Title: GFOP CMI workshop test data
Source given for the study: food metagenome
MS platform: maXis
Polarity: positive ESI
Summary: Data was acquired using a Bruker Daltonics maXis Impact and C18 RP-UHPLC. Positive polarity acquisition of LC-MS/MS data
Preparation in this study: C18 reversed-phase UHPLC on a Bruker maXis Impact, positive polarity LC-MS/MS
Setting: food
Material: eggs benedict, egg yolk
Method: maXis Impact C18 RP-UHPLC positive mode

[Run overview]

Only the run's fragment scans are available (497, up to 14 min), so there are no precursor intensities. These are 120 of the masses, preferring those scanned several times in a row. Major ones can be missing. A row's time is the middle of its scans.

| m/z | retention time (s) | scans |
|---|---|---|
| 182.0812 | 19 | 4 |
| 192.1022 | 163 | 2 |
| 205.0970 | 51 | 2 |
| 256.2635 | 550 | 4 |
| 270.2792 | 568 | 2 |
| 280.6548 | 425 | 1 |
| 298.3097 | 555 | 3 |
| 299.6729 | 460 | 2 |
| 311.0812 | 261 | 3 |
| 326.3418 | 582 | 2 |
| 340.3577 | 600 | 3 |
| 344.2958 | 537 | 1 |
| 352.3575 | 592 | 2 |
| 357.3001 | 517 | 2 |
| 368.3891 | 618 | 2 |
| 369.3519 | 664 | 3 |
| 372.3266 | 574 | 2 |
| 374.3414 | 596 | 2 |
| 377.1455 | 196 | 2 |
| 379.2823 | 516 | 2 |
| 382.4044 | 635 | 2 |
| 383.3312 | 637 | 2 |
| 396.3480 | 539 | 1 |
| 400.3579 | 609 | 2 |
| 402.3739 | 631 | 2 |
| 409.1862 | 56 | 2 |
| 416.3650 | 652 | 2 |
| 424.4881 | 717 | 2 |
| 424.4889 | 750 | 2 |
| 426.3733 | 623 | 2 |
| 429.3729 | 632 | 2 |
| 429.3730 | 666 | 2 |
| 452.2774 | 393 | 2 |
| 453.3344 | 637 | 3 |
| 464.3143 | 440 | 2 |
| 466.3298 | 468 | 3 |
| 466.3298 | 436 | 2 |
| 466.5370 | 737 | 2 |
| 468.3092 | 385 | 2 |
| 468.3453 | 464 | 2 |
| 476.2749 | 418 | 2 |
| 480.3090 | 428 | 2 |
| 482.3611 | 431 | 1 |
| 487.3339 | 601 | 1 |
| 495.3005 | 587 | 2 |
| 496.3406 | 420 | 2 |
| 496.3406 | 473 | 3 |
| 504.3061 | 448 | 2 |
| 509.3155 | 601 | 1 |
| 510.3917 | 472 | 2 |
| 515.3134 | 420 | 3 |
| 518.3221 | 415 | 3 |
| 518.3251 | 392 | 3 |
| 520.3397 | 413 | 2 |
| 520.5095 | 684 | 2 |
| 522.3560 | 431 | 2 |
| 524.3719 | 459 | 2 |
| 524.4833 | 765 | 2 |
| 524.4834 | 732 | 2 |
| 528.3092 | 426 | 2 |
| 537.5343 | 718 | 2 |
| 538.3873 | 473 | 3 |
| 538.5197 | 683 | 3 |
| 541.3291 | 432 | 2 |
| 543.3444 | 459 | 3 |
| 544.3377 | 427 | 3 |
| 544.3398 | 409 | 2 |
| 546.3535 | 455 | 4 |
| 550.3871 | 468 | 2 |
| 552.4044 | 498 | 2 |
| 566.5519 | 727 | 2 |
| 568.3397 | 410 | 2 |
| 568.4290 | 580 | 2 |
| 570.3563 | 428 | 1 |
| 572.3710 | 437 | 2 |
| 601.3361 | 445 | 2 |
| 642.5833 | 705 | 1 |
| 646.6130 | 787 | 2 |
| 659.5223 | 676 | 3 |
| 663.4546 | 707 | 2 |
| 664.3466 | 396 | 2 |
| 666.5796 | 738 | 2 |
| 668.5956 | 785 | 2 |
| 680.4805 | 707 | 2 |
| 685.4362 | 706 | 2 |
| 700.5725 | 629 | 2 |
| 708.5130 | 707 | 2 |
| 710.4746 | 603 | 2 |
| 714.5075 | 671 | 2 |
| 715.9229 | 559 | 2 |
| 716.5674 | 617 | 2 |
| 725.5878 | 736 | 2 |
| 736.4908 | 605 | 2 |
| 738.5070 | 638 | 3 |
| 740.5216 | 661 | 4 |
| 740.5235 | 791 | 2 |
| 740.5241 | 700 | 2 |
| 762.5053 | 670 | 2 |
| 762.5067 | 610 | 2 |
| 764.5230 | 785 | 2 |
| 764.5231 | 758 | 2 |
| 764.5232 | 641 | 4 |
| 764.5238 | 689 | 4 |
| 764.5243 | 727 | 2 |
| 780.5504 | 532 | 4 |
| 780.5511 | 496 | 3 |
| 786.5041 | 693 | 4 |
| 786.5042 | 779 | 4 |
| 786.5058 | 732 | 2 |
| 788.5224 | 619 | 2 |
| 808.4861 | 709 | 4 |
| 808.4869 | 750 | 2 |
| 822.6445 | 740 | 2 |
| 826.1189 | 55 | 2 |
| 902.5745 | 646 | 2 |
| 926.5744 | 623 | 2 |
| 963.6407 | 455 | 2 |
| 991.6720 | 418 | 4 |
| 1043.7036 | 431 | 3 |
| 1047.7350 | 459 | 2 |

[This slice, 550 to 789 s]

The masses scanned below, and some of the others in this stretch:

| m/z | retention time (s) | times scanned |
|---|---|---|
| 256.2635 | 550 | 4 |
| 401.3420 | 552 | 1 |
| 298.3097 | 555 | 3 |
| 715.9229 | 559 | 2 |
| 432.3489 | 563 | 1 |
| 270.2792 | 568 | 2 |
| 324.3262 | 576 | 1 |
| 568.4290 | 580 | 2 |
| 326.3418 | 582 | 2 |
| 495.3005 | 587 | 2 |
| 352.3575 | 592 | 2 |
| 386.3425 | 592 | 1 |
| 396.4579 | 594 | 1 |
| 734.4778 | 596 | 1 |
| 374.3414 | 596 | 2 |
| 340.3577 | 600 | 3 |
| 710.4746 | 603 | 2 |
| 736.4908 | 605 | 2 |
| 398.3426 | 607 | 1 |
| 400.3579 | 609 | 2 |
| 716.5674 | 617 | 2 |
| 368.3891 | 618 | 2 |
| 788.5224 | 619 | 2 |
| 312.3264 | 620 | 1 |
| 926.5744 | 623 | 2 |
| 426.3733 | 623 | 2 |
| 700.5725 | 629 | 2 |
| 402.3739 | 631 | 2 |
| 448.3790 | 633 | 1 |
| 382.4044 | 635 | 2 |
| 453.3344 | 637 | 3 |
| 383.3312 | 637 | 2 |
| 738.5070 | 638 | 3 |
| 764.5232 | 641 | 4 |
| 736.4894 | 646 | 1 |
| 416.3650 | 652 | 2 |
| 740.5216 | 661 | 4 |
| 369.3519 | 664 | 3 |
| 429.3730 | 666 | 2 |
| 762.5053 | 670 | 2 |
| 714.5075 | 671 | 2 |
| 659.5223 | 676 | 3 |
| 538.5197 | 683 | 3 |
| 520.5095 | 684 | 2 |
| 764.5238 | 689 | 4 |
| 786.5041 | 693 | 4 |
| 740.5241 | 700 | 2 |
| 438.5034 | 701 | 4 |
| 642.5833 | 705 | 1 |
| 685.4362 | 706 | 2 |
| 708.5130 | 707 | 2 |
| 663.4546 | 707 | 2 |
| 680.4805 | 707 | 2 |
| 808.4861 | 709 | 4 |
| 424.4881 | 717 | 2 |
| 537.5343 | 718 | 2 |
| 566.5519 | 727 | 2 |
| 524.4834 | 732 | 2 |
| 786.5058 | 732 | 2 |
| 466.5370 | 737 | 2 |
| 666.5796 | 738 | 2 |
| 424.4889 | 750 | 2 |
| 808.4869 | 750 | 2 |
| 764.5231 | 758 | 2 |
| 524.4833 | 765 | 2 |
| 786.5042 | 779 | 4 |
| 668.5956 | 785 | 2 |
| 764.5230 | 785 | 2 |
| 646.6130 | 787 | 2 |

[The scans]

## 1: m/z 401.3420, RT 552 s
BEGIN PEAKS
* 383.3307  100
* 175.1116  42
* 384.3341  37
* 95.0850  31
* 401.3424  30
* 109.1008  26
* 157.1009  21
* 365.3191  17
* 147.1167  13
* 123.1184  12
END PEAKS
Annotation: Ion C27H45O2+, likely [M+H]+ of C27H44O2; structure open. Class: Steroids and steroid derivatives.
Peak formulas, by exact mass: 401.3424 C27H45O2+ precursor; 383.3307 C27H43O+; 175.1116 C12H15O+; 157.1009 C12H13+; 147.1167 C11H15+; 109.1008 C8H13+; 95.0850 C7H11+
Candidates for C27H44O2 [M+H]+, with the chance of each: 27% 7-Oxocholesterol, CC(C)CCCC(C)C1CCC2C3C(=O)C=C4CC(O)CCC4(C)C3CCC12C; 10% 5.alpha.Cholest-7-ene-3.beta.ol-6-one, CC(C)CCCC(C)C1CCC2C3=CC(=O)C4CC(O)CCC4(C)C3CCC21C; 7% alfacalcidol, C=C1C(=CC=C2CCCC3(C)C2CCC3C(C)CCCC(C)C)CC(O)CC1O; 6% 7-Dehydrocholesterol 5,6-oxide, CC(C)CCCC(C)C1CCC2C3=CC4OC45CC(O)CCC5(C)C3CCC21C; 4% CC(C)CCCC(C)C1CCC2C3C(C=O)=C4CC(O)CCC4(C)C3CCC12C; 46% none of these

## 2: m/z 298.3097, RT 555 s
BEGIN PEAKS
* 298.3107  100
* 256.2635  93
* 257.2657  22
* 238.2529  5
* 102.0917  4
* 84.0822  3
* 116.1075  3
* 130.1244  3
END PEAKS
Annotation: Ion C19H40NO+, likely [M+H]+ of C19H39NO; structure open.
Peak formulas, by exact mass: 298.3107 C19H40NO+ precursor; 256.2635 C16H34NO+; 238.2529 C16H32N+; 102.0917 C5H12NO+

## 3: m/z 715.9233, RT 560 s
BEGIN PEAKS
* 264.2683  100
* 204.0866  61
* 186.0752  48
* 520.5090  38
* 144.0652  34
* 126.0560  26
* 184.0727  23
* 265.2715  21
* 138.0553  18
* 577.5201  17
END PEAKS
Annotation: By mass alone: 144.0652 C6H10NO3+, 138.0553 C7H8NO2+.

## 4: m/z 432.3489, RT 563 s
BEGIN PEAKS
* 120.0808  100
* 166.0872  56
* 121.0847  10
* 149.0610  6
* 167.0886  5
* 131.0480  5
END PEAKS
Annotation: C27H45NO3, [M+H]+, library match (level 2). SMILES CCCCCCCCCCCCCCCCCC(=O)NC(Cc1ccccc1)C(=O)O Chain, branch and double-bond positions are not determined.
Peak formulas, by exact mass: 166.0872 C9H12NO2+; 120.0808 C8H10N+

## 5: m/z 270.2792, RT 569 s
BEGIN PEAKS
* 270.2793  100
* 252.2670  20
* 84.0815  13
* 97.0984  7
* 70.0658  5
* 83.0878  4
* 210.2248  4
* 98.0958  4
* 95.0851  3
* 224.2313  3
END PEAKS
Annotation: Composition C17H36NO+; not identified further. A better scan would help confirm this.

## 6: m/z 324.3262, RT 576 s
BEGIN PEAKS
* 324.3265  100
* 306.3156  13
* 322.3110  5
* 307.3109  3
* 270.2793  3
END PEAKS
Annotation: Ion C21H42NO+, likely [M+H]+ of C21H41NO; structure open.
Peak formulas, by exact mass: 324.3265 C21H42NO+ precursor; 306.3156 C21H40N+; 270.2793 C17H36NO+

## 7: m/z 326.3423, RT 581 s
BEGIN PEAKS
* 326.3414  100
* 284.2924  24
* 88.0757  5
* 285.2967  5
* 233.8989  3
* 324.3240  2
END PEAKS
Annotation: Ion C21H44NO+, likely [M+H]+ of C21H43NO; structure open.

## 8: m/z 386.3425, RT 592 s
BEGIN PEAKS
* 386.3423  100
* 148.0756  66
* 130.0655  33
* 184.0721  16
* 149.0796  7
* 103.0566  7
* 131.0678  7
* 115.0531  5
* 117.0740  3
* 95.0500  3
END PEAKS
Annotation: Formula candidates: C26H44NO+ 0.84. If right, neutral C26H43NO, [M+H]+. Under C26H44NO+: fragments: 148.0756 C9H10NO+, 130.0655 C9H8N+, 95.0500 C6H7O+.

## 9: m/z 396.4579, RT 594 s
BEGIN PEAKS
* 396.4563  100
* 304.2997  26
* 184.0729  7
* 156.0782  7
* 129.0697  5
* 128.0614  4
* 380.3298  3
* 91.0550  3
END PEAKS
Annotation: By mass alone: 129.0697 C10H9+, 91.0550 C7H7+.

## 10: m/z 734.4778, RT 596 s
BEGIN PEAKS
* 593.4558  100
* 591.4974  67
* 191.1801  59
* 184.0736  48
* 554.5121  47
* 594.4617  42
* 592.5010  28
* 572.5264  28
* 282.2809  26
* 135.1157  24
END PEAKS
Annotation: Best ion formula, uncertain: C41H69NO8P+. Class: Glycerophospholipids.
Peak formulas, by exact mass: 591.4974 C37H67O5+; 191.1801 C14H23+; 184.0736 C5H15NO4P+

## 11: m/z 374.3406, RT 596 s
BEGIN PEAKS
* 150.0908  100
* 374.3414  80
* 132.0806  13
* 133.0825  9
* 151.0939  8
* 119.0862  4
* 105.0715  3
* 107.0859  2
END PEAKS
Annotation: Best ion formula, uncertain: C25H44NO+.
Peak formulas, by exact mass: 374.3414 C25H44NO+ precursor; 150.0908 C9H12NO+; 132.0806 C9H10N+

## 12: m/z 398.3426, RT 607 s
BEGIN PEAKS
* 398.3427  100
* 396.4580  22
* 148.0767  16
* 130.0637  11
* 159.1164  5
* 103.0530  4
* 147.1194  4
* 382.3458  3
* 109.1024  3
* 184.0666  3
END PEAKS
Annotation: By mass alone: 159.1164 C12H15+.

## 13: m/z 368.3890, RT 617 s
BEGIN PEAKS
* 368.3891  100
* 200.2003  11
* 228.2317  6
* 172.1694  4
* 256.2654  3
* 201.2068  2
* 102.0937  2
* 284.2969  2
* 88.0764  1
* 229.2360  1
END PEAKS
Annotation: Formula candidates: C24H50NO+ 0.82. If right, neutral C24H49NO, [M+H]+. Under C24H50NO+: fragments: 228.2317 C14H30NO+, 200.2003 C12H26NO+, 172.1694 C10H22NO+, 88.0764 C4H10NO+.

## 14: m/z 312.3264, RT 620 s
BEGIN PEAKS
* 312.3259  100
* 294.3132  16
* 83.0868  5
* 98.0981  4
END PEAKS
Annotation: Best ion formula, uncertain: C20H42NO+.

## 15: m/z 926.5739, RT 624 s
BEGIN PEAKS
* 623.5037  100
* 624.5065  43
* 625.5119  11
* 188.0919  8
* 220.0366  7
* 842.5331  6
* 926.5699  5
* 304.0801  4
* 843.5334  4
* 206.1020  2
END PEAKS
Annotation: [M+H]+ of C49H84NO13P; a weak lead is CCC=CCC=CCC=CCC=CCC=CCC=CCCC(=O)OC(COC(=O)CCCCCCCCCCCCCCC)COP(=O)(O)OCCNCC1(O)OCC(O)C(O)C1O or something close to it.
Peak formulas, by exact mass: 926.5699 C49H85NO13P+ precursor; 842.5331 C48H77NO9P+; 220.0366 C7H11NO5P+; 188.0919 C8H14NO4+

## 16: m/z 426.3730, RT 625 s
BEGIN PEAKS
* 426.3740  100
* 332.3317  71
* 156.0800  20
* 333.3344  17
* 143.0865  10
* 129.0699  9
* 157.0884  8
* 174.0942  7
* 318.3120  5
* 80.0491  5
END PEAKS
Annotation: Formula candidates: C29H48NO+ 0.90. If right, neutral C29H47NO, [M+H]+. Under C29H48NO+: assigned product ions: 332.3317 C23H42N+, 156.0800 C11H10N+, 143.0865 C11H11+, 129.0699 C10H9+, 80.0491 C5H6N+.

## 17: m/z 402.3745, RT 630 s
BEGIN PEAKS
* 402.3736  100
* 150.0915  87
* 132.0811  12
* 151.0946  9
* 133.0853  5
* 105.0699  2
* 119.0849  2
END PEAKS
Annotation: Ion C27H48NO+, likely [M+H]+ of C27H47NO; structure open.
Peak formulas, by exact mass: 402.3736 C27H48NO+ precursor; 150.0915 C9H12NO+; 132.0811 C9H10N+
Candidates for C27H47NO [M+H]+, with the chance of each: 18% N-octadecyl-3-phenylpropanamide, CCCCCCCCCCCCCCCCCCNC(=O)CCc1ccccc1; 11% CCCCCCCCCCCCCCCCCCNC(=O)c1ccc(CC)cc1 (in silico); 71% none of these

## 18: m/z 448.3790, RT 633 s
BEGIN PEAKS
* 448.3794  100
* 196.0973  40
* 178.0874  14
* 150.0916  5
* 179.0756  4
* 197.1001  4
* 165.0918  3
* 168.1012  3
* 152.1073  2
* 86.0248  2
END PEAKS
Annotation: By mass alone: 165.0918 C10H13O2+, 152.1073 C9H14NO+, 150.0916 C9H12NO+.

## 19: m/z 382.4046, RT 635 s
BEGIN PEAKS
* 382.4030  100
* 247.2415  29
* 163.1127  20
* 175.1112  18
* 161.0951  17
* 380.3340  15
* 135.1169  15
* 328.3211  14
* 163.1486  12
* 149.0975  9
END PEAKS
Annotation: By mass alone: 163.1486 C12H19+, 135.1169 C10H15+.

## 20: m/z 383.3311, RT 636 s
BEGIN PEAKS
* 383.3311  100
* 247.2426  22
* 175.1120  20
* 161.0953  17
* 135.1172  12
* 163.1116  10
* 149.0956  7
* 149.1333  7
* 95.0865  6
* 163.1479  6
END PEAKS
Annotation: [M+H]+ of C27H42O; best candidate, uncertain: CC(C)CCCC(C)C1CCC2C3=CC=C4CC(=O)CCC4(C)C3CCC21C. Class: Steroids and steroid derivatives.
Peak formulas, by exact mass: 383.3311 C27H43O+ precursor; 247.2426 C18H31+; 175.1120 C12H15O+; 163.1479 C12H19+; 163.1116 C11H15O+; 149.1333 C11H17+; 149.0956 C10H13O+; 135.1172 C10H15+; 95.0865 C7H11+
Candidates for C27H42O [M+H]+, with the chance of each: 66% CC(C)CCCC(C)C1CCC2C3=CC=C4CC(=O)CCC4(C)C3CCC21C; 10% 3,5-cholestadien-7-one, CC(C)CCCC(C)C1CCC2C3C(=O)C=C4C=CCCC4(C)C3CCC12C; 24% none of these

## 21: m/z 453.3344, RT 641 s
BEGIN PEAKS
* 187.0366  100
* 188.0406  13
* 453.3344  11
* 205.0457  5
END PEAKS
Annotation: Best ion formula, uncertain: C28H46NaO3+.
Peak formulas, by exact mass: 453.3344 C28H46NaO3+ precursor; 187.0366 C9H8NaO3+
Candidates for C28H46O3 [M+Na]+, with the chance of each: 11% Cc1c(O)cc2c(c1C=O)OC(C)(CCCC(C)CCCC(C)CCCC(C)C)CC2; 10% Cc1cc(O)c(C=O)c2c1OC(C)(CCCC(C)CCCC(C)CCCC(C)C)CC2; 6% CC(=O)c1c(O)ccc2c1OC(C)(CCCC(C)CCCC(C)CCCC(C)C)CC2; 4% CC(=O)c1cc2c(cc1O)OC(C)(CCCC(C)CCCC(C)CCCC(C)C)CC2; 69% none of these

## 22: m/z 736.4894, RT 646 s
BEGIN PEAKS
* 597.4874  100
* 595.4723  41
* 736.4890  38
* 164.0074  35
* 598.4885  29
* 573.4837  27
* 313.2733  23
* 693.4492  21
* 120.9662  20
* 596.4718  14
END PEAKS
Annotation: Precursor loses C2H8NO4P to 595.4723.

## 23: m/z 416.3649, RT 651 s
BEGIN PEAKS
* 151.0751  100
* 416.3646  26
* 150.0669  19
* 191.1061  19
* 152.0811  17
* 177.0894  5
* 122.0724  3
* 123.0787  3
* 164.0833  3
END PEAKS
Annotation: Formula candidates: C24H51NO2P+ 0.09.

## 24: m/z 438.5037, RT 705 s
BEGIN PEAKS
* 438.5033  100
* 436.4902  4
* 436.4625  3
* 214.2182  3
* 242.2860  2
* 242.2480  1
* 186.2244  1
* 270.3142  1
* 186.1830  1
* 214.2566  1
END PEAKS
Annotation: Best ion formula, uncertain: C30H64N+.

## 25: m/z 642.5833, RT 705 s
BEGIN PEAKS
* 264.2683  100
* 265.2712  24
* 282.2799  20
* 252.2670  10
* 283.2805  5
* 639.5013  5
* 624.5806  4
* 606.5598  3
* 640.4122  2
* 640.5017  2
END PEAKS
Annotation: Formula candidates: C42H76NO3+ 0.57. If right, neutral C42H75NO3, [M+H]+. Under C42H76NO3+: assigned product ions: 282.2799 C18H36NO+, 264.2683 C18H34N+.

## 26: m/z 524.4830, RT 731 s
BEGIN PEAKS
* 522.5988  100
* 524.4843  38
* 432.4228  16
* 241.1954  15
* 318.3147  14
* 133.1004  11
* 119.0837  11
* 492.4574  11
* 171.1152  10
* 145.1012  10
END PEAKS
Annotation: Best ion formula, uncertain: C36H62NO+.

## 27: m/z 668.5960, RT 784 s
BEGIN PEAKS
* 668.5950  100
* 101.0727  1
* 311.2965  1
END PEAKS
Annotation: Composition C42H79NNaO3+; not identified further. Another ion of the same compound would help confirm this.

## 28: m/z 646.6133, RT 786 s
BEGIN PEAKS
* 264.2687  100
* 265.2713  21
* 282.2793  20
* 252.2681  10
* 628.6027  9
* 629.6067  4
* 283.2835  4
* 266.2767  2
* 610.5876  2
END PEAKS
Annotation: Cer 18:1;O2/24:2, C42H79NO3, [M+H]+; ceramide by its class-specific fragments.
Peak formulas, by exact mass: 628.6027 C42H78NO2+; 282.2793 C18H36NO+; 264.2687 C18H34N+; 252.2681 C17H34N+

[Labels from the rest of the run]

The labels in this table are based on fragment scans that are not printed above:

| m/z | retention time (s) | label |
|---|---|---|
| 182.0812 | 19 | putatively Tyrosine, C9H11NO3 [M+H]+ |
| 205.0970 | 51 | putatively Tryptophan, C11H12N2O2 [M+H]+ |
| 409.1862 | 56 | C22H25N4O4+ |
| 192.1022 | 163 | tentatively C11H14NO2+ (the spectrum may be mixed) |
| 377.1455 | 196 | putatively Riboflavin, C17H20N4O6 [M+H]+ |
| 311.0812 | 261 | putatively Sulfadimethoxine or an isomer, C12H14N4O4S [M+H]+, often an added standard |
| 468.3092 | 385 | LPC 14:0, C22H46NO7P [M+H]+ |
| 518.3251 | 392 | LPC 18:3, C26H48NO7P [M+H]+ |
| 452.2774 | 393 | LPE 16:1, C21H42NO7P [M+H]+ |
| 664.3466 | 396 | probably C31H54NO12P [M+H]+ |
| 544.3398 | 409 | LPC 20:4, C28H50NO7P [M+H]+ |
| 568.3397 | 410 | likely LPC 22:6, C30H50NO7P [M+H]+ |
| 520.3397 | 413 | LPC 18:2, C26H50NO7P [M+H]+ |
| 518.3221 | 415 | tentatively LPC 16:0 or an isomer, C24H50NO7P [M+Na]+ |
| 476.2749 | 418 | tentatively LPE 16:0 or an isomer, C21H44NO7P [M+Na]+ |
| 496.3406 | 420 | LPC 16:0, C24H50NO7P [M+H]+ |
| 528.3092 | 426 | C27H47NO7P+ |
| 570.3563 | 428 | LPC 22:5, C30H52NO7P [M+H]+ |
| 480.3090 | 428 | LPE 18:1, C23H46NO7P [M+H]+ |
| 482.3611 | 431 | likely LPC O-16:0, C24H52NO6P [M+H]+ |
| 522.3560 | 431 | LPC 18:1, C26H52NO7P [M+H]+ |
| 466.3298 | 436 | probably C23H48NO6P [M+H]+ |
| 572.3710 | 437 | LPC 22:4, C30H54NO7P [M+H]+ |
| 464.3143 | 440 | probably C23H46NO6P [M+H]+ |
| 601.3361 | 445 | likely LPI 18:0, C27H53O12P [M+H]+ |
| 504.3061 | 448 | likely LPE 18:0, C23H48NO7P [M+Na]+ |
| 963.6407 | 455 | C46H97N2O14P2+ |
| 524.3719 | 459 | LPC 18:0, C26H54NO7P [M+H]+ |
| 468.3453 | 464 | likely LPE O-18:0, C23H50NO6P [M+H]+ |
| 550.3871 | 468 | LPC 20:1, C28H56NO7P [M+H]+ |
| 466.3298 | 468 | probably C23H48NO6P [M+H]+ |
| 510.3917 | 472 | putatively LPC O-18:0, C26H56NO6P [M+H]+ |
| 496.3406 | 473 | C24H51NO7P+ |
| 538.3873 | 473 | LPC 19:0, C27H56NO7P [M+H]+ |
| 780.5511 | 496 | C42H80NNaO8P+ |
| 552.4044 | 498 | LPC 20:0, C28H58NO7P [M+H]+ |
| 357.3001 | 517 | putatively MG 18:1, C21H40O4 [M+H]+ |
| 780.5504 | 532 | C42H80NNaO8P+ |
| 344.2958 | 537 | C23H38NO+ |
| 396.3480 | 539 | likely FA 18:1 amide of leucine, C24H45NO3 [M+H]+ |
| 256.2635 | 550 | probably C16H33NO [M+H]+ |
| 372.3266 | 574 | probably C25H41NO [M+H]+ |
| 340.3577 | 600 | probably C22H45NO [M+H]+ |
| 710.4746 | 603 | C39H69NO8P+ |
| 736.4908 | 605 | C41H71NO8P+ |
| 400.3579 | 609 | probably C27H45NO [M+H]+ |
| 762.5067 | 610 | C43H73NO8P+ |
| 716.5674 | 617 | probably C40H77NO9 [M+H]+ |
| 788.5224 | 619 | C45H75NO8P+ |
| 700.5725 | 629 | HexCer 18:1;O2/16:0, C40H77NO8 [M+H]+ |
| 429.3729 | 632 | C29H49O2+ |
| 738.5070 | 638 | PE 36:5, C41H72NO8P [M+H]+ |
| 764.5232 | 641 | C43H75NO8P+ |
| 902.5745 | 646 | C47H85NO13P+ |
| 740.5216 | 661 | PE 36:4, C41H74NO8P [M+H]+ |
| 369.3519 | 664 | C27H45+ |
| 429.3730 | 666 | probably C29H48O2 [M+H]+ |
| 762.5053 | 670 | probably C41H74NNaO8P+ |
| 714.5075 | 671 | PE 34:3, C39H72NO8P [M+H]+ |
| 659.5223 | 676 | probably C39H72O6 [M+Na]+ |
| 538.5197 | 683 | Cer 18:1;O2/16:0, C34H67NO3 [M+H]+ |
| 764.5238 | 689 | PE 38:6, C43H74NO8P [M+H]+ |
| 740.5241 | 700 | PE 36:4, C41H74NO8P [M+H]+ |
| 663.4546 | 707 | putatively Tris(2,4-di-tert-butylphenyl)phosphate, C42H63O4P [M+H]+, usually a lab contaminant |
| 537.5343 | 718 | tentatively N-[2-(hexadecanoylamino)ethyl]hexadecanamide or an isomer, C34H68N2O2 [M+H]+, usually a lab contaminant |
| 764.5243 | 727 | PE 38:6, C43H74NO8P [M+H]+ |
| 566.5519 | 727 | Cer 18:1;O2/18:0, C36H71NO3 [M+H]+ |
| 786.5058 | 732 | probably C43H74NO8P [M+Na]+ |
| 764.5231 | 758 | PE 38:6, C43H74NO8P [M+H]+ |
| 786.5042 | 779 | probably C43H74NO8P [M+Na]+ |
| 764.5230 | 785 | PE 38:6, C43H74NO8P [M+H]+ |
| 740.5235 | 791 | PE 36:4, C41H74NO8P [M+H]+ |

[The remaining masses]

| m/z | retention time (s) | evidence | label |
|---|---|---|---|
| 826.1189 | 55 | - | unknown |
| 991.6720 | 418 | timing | probably [2M+H]+ of the molecule that gives 496.3406 (LPC 16:0) |
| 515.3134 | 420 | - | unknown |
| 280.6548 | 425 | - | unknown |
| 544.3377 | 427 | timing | probably [M+Na]+ of the molecule that gives 522.3560 (LPC 18:1) |
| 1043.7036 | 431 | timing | probably [2M+H]+ of the molecule that gives 522.3560 (LPC 18:1) |
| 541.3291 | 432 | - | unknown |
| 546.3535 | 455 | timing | probably [M+Na]+ of the molecule that gives 524.3719 (LPC 18:0) |
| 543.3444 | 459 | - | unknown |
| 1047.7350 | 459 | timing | probably [2M+H]+ of the molecule that gives 524.3719 (LPC 18:0) |
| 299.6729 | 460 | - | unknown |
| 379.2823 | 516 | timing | probably [M+Na]+ of the molecule that gives 357.3001 (putatively MG 18:1) |
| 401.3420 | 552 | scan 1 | probably C27H44O2 [M+H]+ |
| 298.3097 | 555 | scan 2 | probably C19H39NO [M+H]+ |
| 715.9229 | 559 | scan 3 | unknown |
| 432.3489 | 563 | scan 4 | putatively CCCCCCCCCCCCCCCCCC(=O)NC(Cc1ccccc1)C(=O)O or an isomer, C27H45NO3 [M+H]+ |
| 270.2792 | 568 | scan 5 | probably C17H36NO+ |
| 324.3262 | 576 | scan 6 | probably C21H41NO [M+H]+ |
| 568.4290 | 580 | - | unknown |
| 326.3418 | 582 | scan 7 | probably C21H43NO [M+H]+ |
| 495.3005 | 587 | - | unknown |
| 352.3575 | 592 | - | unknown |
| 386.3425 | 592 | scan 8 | unknown |
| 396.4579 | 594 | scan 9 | unknown |
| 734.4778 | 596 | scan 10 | tentatively C41H69NO8P+ |
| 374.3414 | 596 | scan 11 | tentatively C25H44NO+ |
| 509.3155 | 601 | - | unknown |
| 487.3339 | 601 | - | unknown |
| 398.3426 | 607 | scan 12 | unknown |
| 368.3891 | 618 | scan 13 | unknown |
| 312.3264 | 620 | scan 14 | tentatively C20H42NO+ |
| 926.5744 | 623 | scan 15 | tentatively CCC=CCC=CCC=CCC=CCC=CCC=CCCC(=O)OC(COC(=O)CCCCCCCCCCCCCCC)COP(=O)(O)OCCNCC1(O)OCC(O)C(O)C1O or an isomer, C49H84NO13P [M+H]+ |
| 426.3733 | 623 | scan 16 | unknown |
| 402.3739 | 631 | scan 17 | probably C27H47NO [M+H]+ |
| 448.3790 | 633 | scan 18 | unknown |
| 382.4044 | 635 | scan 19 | unknown |
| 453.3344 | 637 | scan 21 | tentatively C28H46NaO3+ |
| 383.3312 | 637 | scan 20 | tentatively CC(C)CCCC(C)C1CCC2C3=CC=C4CC(=O)CCC4(C)C3CCC21C, C27H42O [M+H]+ |
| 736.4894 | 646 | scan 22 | unknown |
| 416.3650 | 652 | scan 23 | unknown |
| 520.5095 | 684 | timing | probably [M+H-H2O]+ of the molecule that gives 538.5197 (Cer 18:1;O2/16:0) |
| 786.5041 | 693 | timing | probably [M+Na]+ of the molecule that gives 764.5238 (PE 38:6) |
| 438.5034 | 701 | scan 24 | tentatively C30H64N+ |
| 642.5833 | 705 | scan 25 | unknown |
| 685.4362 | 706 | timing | probably [M+Na]+ of the molecule that gives 663.4546 (putatively Tris(2,4-di-tert-butylphenyl)phosphate), usually a lab contaminant |
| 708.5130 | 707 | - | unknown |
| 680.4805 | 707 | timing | probably [M+NH4]+ of the molecule that gives 663.4546 (putatively Tris(2,4-di-tert-butylphenyl)phosphate), usually a lab contaminant |
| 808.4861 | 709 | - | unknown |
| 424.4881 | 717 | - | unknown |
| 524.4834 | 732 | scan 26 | tentatively C36H62NO+ |
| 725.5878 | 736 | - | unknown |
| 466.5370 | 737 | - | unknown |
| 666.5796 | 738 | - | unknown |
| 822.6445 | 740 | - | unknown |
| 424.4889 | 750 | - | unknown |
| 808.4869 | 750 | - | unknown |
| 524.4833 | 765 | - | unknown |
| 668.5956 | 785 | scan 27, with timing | probably [M+Na]+ of the molecule that gives 646.6130 (Cer 18:1;O2/24:2) |
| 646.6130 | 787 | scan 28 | Cer 18:1;O2/24:2, C42H79NO3 [M+H]+ |

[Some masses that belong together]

- At 420 s, 2 masses probably come from one molecule, LPC 16:0 (C24H50NO7P): 496.3406 [M+H]+ and 991.6720 [2M+H]+.
- At 431 s, 3 masses probably come from one molecule, LPC 18:1 (C26H52NO7P): 522.3560 [M+H]+, 544.3377 [M+Na]+ and 1043.7036 [2M+H]+.
- At 459 s, 3 masses probably come from one molecule, LPC 18:0 (C26H54NO7P): 524.3719 [M+H]+, 546.3535 [M+Na]+ and 1047.7350 [2M+H]+.
- At 517 s, 2 masses probably come from one molecule, putatively MG 18:1 (C21H40O4): 357.3001 [M+H]+ and 379.2823 [M+Na]+.
- At 683 s, 2 masses probably come from one molecule, Cer 18:1;O2/16:0 (C34H67NO3): 538.5197 [M+H]+ and 520.5095 [M+H-H2O]+.
- At 689 s, 2 masses probably come from one molecule, PE 38:6 (C43H74NO8P): 764.5238 [M+H]+ and 786.5041 [M+Na]+.
- At 707 s, 3 masses probably come from one molecule, putatively Tris(2,4-di-tert-butylphenyl)phosphate (C42H63O4P), usually a lab contaminant: 663.4546 [M+H]+, 685.4362 [M+Na]+ and 680.4805 [M+NH4]+.
- At 787 s, 2 masses probably come from one molecule, Cer 18:1;O2/24:2 (C42H79NO3): 646.6130 [M+H]+ and 668.5956 [M+Na]+.